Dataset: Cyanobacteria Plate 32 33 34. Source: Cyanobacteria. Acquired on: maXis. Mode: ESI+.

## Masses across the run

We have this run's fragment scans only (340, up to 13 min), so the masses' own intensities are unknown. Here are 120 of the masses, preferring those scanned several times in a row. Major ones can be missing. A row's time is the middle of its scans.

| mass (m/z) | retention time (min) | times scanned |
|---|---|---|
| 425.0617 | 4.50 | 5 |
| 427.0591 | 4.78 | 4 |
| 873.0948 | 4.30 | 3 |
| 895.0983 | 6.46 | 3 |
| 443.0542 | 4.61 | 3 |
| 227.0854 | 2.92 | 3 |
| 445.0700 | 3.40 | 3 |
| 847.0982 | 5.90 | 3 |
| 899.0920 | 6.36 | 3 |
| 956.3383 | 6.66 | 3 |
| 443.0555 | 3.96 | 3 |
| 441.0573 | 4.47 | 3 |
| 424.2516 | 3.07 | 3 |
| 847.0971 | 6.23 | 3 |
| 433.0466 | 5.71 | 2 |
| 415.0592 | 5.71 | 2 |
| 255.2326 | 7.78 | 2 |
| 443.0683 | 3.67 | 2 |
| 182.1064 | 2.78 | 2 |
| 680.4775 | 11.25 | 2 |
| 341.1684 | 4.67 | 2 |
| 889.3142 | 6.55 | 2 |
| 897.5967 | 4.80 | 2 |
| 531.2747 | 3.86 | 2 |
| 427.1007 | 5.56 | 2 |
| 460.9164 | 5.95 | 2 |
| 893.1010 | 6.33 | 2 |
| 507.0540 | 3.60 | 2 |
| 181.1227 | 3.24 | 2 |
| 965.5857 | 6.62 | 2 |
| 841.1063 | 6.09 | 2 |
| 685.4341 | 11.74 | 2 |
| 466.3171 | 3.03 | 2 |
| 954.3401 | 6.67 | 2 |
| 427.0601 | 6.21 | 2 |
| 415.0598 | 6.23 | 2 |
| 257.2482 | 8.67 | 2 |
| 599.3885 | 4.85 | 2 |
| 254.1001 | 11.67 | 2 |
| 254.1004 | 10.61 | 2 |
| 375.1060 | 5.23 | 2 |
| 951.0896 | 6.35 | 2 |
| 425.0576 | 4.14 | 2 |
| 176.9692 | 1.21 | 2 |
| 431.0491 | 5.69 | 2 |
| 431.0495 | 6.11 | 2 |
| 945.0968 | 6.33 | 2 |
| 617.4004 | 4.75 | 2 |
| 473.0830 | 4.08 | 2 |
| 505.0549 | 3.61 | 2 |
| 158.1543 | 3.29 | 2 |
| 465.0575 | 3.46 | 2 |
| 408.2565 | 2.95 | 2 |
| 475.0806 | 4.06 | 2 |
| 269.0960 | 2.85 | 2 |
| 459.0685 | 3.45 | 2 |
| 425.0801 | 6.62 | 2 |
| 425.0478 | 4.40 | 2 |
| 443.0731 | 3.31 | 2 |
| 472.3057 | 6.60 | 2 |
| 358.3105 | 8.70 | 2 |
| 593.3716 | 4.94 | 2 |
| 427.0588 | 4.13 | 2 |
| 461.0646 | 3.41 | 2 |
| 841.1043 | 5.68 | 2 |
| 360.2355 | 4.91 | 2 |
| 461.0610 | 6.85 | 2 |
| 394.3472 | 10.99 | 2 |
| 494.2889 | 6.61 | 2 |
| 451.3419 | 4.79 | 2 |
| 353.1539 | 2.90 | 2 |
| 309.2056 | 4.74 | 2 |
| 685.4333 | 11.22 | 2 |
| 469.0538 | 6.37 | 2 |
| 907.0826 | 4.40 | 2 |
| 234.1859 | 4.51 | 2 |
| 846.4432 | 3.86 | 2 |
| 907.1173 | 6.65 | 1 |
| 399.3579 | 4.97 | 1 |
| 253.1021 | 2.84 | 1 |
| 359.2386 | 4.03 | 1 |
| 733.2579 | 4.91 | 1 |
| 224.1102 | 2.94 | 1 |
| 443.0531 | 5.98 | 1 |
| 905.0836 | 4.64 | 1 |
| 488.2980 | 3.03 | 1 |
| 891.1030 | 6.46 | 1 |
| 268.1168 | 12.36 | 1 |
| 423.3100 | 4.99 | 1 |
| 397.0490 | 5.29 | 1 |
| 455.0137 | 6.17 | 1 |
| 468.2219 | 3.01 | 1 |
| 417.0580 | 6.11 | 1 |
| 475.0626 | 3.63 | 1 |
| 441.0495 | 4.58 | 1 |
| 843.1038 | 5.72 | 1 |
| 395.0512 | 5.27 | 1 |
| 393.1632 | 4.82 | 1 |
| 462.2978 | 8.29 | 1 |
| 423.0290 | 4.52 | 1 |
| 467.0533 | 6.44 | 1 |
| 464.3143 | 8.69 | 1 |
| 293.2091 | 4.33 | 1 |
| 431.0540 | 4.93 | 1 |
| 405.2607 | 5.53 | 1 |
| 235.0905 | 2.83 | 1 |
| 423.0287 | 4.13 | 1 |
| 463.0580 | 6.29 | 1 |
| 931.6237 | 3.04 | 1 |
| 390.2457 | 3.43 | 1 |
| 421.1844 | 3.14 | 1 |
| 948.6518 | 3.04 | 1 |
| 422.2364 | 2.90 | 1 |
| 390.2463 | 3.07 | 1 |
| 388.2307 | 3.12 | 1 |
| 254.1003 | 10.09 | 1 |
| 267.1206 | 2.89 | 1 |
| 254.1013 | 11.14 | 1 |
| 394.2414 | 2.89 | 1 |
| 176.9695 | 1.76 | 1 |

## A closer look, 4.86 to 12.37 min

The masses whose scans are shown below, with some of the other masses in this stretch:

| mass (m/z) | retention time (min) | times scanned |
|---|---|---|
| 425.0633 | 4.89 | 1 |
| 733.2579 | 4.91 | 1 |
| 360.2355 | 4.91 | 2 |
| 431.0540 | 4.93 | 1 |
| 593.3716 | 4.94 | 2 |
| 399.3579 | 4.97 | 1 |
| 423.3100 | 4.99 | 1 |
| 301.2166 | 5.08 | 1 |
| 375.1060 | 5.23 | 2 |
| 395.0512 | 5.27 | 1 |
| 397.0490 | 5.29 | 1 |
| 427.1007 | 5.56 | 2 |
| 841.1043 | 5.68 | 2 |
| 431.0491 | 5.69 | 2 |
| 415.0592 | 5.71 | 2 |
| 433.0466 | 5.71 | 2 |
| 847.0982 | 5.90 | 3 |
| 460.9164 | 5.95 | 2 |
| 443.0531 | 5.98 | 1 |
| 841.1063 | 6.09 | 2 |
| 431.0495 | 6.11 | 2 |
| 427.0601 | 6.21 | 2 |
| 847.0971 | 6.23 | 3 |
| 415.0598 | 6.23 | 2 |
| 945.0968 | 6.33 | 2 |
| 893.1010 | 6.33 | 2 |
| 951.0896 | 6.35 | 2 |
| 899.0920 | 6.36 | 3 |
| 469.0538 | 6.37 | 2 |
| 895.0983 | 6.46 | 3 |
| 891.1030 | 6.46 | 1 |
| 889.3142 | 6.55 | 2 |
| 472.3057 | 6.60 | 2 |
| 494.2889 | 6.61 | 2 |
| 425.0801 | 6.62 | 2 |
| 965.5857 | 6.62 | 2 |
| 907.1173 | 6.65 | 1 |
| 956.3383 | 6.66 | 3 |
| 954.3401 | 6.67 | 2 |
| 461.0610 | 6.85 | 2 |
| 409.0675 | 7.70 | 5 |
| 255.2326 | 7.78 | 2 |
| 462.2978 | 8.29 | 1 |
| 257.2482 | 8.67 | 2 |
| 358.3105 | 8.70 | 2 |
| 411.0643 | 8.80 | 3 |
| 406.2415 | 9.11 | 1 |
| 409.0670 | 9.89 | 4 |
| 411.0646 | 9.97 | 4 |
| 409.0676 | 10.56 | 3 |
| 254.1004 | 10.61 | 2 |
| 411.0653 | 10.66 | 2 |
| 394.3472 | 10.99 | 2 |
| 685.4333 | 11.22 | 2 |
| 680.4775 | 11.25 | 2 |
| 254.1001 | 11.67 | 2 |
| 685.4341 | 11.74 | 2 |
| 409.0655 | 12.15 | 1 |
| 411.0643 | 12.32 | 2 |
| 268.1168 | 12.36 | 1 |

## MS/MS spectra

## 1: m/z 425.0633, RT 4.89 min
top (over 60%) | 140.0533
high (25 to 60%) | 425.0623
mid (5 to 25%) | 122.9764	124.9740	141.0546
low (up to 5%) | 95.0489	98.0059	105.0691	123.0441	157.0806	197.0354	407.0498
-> C17H24Cl3N2O2S+; most likely C17H23Cl3N2O2S as [M+H]+. No structure assigned. Estimated probability 0.97.
Peak assignments: m/z 95.0489 C6H7O+; m/z 98.0059 C4H4NS+; m/z 105.0691 C8H9+; m/z 122.9764 C4H5Cl2+; m/z 407.0498 C17H22Cl3N2OS+; m/z 425.0623 C17H24Cl3N2O2S+ precursor

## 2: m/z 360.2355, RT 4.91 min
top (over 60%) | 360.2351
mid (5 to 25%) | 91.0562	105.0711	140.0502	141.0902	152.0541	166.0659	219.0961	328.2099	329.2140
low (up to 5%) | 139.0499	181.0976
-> Tentative composition C22H34NOS+. This scan alone may not settle the call.

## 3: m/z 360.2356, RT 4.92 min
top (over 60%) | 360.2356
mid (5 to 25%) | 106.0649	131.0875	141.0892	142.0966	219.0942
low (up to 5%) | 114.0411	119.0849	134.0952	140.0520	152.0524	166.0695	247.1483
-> C22H34NOS+; most likely C22H33NOS as [M+H]+. No structure assigned.

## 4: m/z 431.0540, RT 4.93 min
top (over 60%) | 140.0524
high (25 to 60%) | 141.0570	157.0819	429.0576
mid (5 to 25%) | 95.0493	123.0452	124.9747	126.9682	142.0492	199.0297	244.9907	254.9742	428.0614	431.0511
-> By mass alone: 142.0492 C6H8NO3+.

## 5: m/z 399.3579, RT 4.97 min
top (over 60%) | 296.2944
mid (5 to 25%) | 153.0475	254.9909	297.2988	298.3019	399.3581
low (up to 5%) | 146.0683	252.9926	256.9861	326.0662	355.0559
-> [M+H]+ of C23H46N2O3; probably pendecamaine, CCCCCCCCCCCCCCCC(=O)NCCC[N+](C)(C)CC(=O)[O-] or a near isomer. This scan alone may not settle the call. Estimated probability 0.76.
Peak assignments: m/z 296.2944 C19H38NO+; m/z 399.3581 C23H47N2O3+ precursor

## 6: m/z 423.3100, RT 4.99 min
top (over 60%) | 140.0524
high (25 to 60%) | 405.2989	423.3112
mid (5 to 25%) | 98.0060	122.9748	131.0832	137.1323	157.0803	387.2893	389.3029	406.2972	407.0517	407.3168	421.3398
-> Tentative composition C25H43O5+. Some main peaks are unassigned, so the spectrum may be mixed.

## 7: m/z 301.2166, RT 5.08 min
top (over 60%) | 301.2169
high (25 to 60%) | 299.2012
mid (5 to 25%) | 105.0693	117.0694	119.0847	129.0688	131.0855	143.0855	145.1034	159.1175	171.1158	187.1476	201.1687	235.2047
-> The ion is C20H29O2+. Estimated probability 1.00.
Peak assignments: m/z 105.0693 C8H9+; m/z 117.0694 C9H9+; m/z 119.0847 C9H11+; m/z 129.0688 C10H9+; m/z 131.0855 C10H11+; m/z 143.0855 C11H11+; m/z 159.1175 C12H15+; m/z 171.1158 C13H15+; m/z 187.1476 C14H19+; m/z 235.2047 C16H27O+; m/z 301.2169 C20H29O2+ precursor

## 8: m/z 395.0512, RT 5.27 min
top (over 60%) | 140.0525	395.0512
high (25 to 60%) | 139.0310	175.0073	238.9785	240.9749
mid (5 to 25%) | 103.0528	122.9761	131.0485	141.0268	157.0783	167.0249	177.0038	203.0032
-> C16H22Cl3N2OS+; most likely C16H21Cl3N2OS as [M+H]+. No structure assigned. Estimated probability 0.99.
Ranked candidates for C16H21Cl3N2OS [M+H]+: CC(C)C(NC(=O)C=CC=CCC(C)C(Cl)(Cl)Cl)c1nccs1, p=0.49; something else, p=0.51
Peak assignments: m/z 122.9761 C4H5Cl2+; m/z 131.0485 C9H7O+; m/z 139.0310 C8H8Cl+; m/z 175.0073 C8H9Cl2+; m/z 238.9785 C9H10Cl3O+; m/z 395.0512 C16H22Cl3N2OS+ precursor

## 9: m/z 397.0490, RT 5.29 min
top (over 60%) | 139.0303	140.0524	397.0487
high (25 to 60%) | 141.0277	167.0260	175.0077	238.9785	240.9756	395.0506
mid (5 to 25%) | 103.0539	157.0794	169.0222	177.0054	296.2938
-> Tentative composition C16H22Cl3N2OS+. The selected precursor is its M+2 isotope peak. Estimated probability 0.51.

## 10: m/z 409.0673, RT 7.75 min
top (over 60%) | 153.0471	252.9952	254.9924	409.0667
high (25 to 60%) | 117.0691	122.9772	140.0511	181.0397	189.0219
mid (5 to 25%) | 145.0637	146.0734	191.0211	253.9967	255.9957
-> [M+H]+ of C17H23Cl3N2OS; a weak lead is Herbamide B, CC(=CC=CCC(C)C(Cl)(Cl)Cl)C(=O)NC(c1nccs1)C(C)C or something close to it. Estimated probability 0.51.
Ranked candidates for C17H23Cl3N2OS [M+H]+: Herbamide B, CC(=CC=CCC(C)C(Cl)(Cl)Cl)C(=O)NC(c1nccs1)C(C)C, p=0.21; something else, p=0.79
Peak assignments: m/z 117.0691 C9H9+; m/z 145.0637 C10H9O+; m/z 146.0734 C7H13ClN+; m/z 409.0667 C17H24Cl3N2OS+ precursor

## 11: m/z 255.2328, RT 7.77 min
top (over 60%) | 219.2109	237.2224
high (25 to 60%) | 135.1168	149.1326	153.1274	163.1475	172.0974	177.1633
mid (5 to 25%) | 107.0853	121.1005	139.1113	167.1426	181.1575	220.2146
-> The ion is C16H31O2+. Estimated probability 1.00.
Peak assignments: m/z 107.0853 C8H11+; m/z 121.1005 C9H13+; m/z 135.1168 C10H15+; m/z 139.1113 C9H15O+; m/z 153.1274 C10H17O+; m/z 167.1426 C11H19O+; m/z 177.1633 C13H21+; m/z 181.1575 C12H21O+; m/z 219.2109 C16H27+; m/z 237.2224 C16H29O+

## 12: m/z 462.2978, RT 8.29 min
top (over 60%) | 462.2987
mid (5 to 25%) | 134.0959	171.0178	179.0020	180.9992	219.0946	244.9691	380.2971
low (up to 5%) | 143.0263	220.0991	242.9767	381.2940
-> The ion is C28H41NNaO3+. Another ion of the same compound would help confirm this.

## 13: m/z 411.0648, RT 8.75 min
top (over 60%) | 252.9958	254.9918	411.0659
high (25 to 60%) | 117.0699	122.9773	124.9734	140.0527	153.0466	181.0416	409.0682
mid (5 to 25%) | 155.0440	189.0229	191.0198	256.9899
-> By mass alone: 117.0699 C9H9+.

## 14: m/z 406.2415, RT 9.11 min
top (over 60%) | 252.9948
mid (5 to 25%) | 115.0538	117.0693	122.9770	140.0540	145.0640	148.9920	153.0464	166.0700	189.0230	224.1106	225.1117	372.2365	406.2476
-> By mass alone: 117.0693 C9H9+, 115.0538 C9H7+.

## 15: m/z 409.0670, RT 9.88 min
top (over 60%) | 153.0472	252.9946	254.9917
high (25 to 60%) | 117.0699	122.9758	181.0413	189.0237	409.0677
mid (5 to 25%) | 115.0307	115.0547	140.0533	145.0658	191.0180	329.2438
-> [M+H]+ of C17H23Cl3N2OS; a weak lead is Herbamide B, CC(=CC=CCC(C)C(Cl)(Cl)Cl)C(=O)NC(c1nccs1)C(C)C or something close to it. Estimated probability 0.51.
Ranked candidates for C17H23Cl3N2OS [M+H]+: Herbamide B, CC(=CC=CCC(C)C(Cl)(Cl)Cl)C(=O)NC(c1nccs1)C(C)C, p=0.21; something else, p=0.79
Peak assignments: m/z 115.0307 C6H8Cl+; m/z 115.0547 C9H7+; m/z 117.0699 C9H9+; m/z 122.9758 C4H5Cl2+; m/z 181.0413 C10H10ClO+; m/z 409.0677 C17H24Cl3N2OS+ precursor

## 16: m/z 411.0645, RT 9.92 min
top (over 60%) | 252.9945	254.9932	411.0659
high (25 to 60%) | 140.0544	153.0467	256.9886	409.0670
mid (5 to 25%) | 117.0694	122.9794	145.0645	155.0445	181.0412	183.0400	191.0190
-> By mass alone: 155.0445 C6H7N2O3+, 117.0694 C9H9+.

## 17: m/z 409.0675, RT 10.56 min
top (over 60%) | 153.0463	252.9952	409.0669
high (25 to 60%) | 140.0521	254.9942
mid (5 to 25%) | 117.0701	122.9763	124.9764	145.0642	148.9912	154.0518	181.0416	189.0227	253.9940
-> [M+H]+ of C17H23Cl3N2OS; a weak lead is Herbamide B, CC(=CC=CCC(C)C(Cl)(Cl)Cl)C(=O)NC(c1nccs1)C(C)C or something close to it. Estimated probability 0.51.
Ranked candidates for C17H23Cl3N2OS [M+H]+: Herbamide B, CC(=CC=CCC(C)C(Cl)(Cl)Cl)C(=O)NC(c1nccs1)C(C)C, p=0.21; something else, p=0.79
Peak assignments: m/z 117.0701 C9H9+; m/z 122.9763 C4H5Cl2+; m/z 145.0642 C10H9O+; m/z 148.9912 C6H7Cl2+; m/z 153.0463 C9H10Cl+; m/z 181.0416 C10H10ClO+; m/z 189.0227 C9H11Cl2+; m/z 409.0669 C17H24Cl3N2OS+ precursor

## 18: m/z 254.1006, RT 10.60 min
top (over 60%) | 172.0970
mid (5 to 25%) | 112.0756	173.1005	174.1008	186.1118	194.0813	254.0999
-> C10H17NNaO5+; most likely C10H17NO5 as [M+Na]+. No structure assigned. Estimated probability 0.91.
Ranked candidates for C10H17NO5 [M+Na]+: 2-[acetyl(2-acetyloxyethyl)amino]ethyl acetate, CC(=O)OCCN(CCOC(C)=O)C(C)=O, p=0.42; (2-acetamido-3-acetyloxybutyl) acetate, CC(=O)NC(COC(C)=O)C(C)OC(C)=O, p=0.04; CC(=O)OCC(COC(C)=O)N(C)C(C)=O (in silico), p=0.03; something else, p=0.51
Peak assignments: m/z 112.0756 C6H10NO+; m/z 172.0970 C8H14NO3+; m/z 186.1118 C9H16NO3+; m/z 194.0813 C10H12NO3+; m/z 254.0999 C10H17NNaO5+ precursor

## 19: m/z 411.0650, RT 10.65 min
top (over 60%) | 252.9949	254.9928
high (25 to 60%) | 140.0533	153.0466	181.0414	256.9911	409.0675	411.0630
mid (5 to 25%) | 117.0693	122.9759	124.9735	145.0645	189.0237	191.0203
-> By mass alone: 117.0693 C9H9+.

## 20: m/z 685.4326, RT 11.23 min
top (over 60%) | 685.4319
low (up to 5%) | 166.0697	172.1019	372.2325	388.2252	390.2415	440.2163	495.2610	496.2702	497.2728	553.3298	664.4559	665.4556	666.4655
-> Tentative composition C42H63NaO4P+. Another ion of the same compound would help confirm this.

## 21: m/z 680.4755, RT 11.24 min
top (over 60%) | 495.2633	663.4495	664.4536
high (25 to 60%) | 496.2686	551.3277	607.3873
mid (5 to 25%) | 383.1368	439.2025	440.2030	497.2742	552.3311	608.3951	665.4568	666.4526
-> Likely Tris(2,4-di-tert-butylphenyl)phosphate, CC(C)(C)c1ccc(OP(=O)(Oc2ccc(C(C)(C)C)cc2C(C)(C)C)Oc2ccc(C(C)(C)C)cc2C(C)(C)C)c(C(C)(C)C)c1 (C42H63O4P, [M+NH4]+). Estimated probability 0.83.
Ranked candidates for C42H63O4P [M+NH4]+: Tris(2,4-di-tert-butylphenyl)phosphate, CC(C)(C)c1ccc(OP(=O)(Oc2ccc(C(C)(C)C)cc2C(C)(C)C)Oc2ccc(C(C)(C)C)cc2C(C)(C)C)c(C(C)(C)C)c1, p=0.83; something else, p=0.17
Peak assignments: m/z 439.2025 C26H32O4P+; m/z 495.2633 C30H40O4P+; m/z 551.3277 C34H48O4P+; m/z 607.3873 C38H56O4P+; m/z 608.3951 C38H57O4P+•; m/z 663.4495 C42H64O4P+

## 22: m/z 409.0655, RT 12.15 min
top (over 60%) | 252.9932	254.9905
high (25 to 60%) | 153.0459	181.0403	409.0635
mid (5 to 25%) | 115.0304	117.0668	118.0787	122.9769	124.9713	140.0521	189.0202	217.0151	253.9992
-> [M+H]+ of C17H23Cl3N2OS; a weak lead is Herbamide B, CC(=CC=CCC(C)C(Cl)(Cl)Cl)C(=O)NC(c1nccs1)C(C)C or something close to it. Estimated probability 0.50.
Ranked candidates for C17H23Cl3N2OS [M+H]+: Herbamide B, CC(=CC=CCC(C)C(Cl)(Cl)Cl)C(=O)NC(c1nccs1)C(C)C, p=0.21; something else, p=0.79
Peak assignments: m/z 115.0304 C6H8Cl+; m/z 118.0787 C9H10+•; m/z 153.0459 C9H10Cl+; m/z 189.0202 C10H6ClN2+; m/z 252.9932 C10H12Cl3O+; m/z 409.0635 C17H24Cl3N2OS+ precursor

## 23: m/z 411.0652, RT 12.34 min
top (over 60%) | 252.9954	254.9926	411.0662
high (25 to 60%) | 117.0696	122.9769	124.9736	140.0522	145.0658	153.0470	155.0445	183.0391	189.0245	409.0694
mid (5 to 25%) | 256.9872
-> Tentative formulas, best first: C20H15N2O6S+, score 0.16. By mass alone: 155.0445 C6H7N2O3+, 117.0696 C9H9+.

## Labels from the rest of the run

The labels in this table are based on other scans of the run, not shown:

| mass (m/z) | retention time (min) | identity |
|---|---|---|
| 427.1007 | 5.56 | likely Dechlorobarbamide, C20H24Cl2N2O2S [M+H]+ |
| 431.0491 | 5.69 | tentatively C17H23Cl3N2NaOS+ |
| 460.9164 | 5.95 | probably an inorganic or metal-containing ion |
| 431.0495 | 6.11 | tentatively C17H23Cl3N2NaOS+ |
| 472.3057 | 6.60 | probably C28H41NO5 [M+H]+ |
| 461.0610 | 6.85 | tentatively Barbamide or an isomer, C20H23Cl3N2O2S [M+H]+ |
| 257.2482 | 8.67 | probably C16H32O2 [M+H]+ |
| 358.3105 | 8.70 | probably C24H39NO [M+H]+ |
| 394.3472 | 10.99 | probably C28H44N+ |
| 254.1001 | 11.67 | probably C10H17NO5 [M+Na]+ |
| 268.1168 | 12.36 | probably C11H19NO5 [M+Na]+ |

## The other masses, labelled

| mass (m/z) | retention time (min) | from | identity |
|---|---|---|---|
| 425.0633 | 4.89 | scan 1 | probably C17H23Cl3N2O2S [M+H]+ |
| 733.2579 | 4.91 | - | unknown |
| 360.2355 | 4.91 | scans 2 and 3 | probably C22H33NOS [M+H]+ |
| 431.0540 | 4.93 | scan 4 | unknown |
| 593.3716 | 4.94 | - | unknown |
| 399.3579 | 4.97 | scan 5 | likely pendecamaine or an isomer, C23H46N2O3 [M+H]+, usually a lab contaminant |
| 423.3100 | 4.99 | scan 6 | tentatively C25H43O5+ (the spectrum may be mixed) |
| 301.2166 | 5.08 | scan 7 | C20H29O2+ |
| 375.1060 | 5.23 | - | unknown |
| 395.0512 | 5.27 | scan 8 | probably C16H21Cl3N2OS [M+H]+ |
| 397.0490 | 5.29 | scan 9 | perhaps an isotope peak of C16H22Cl3N2OS+ |
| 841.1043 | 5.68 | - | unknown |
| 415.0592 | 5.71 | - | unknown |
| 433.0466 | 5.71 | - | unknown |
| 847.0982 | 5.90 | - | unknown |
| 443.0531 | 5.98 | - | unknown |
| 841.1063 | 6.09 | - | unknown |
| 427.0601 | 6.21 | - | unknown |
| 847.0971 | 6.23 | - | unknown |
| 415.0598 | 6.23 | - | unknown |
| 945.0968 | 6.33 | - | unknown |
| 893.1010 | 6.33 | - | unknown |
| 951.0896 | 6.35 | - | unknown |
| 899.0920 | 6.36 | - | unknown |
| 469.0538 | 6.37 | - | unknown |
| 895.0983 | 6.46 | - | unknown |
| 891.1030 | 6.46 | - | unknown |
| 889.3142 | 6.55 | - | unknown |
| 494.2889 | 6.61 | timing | probably [M+Na]+ of the molecule that gives 472.3057 (C28H41NO5) |
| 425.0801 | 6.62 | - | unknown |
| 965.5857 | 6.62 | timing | probably [2M+Na]+ of the molecule that gives 472.3057 (C28H41NO5) |
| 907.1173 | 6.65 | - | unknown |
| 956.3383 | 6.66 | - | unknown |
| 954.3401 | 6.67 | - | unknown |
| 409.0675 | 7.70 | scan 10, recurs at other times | tentatively Herbamide B or an isomer, C17H23Cl3N2OS [M+H]+ (perhaps background, or a peak's tail) |
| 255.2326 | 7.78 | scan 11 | C16H31O2+ |
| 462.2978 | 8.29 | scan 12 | probably C28H41NNaO3+ |
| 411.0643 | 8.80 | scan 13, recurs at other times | unknown (perhaps background, or a peak's tail) |
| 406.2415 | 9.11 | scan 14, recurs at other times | unknown (perhaps background, or a peak's tail) |
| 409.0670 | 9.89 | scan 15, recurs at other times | tentatively Herbamide B or an isomer, C17H23Cl3N2OS [M+H]+ (perhaps background, or a peak's tail) |
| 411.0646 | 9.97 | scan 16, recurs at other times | unknown (perhaps background, or a peak's tail) |
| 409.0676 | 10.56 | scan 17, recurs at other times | tentatively Herbamide B or an isomer, C17H23Cl3N2OS [M+H]+ (perhaps background, or a peak's tail) |
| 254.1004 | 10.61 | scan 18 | probably C10H17NO5 [M+Na]+ |
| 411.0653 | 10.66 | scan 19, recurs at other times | unknown (perhaps background, or a peak's tail) |
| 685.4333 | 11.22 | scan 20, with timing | probably [M+Na]+ of the molecule that gives 680.4775 (likely Tris(2,4-di-tert-butylphenyl)phosphate), usually a lab contaminant |
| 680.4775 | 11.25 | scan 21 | likely Tris(2,4-di-tert-butylphenyl)phosphate, C42H63O4P [M+NH4]+, usually a lab contaminant |
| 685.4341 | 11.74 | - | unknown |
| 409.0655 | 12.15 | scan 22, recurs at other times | tentatively Herbamide B or an isomer, C17H23Cl3N2OS [M+H]+ (perhaps background, or a peak's tail) |
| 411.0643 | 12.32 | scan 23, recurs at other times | unknown (perhaps background, or a peak's tail) |

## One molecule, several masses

- At 6.60 min, 3 masses probably come from one molecule, C28H41NO5: 472.3057 [M+H]+, 494.2889 [M+Na]+ and 965.5857 [2M+Na]+.
- At 11.25 min, 2 masses probably come from one molecule, likely Tris(2,4-di-tert-butylphenyl)phosphate (C42H63O4P), usually a lab contaminant: 680.4775 [M+NH4]+ and 685.4333 [M+Na]+.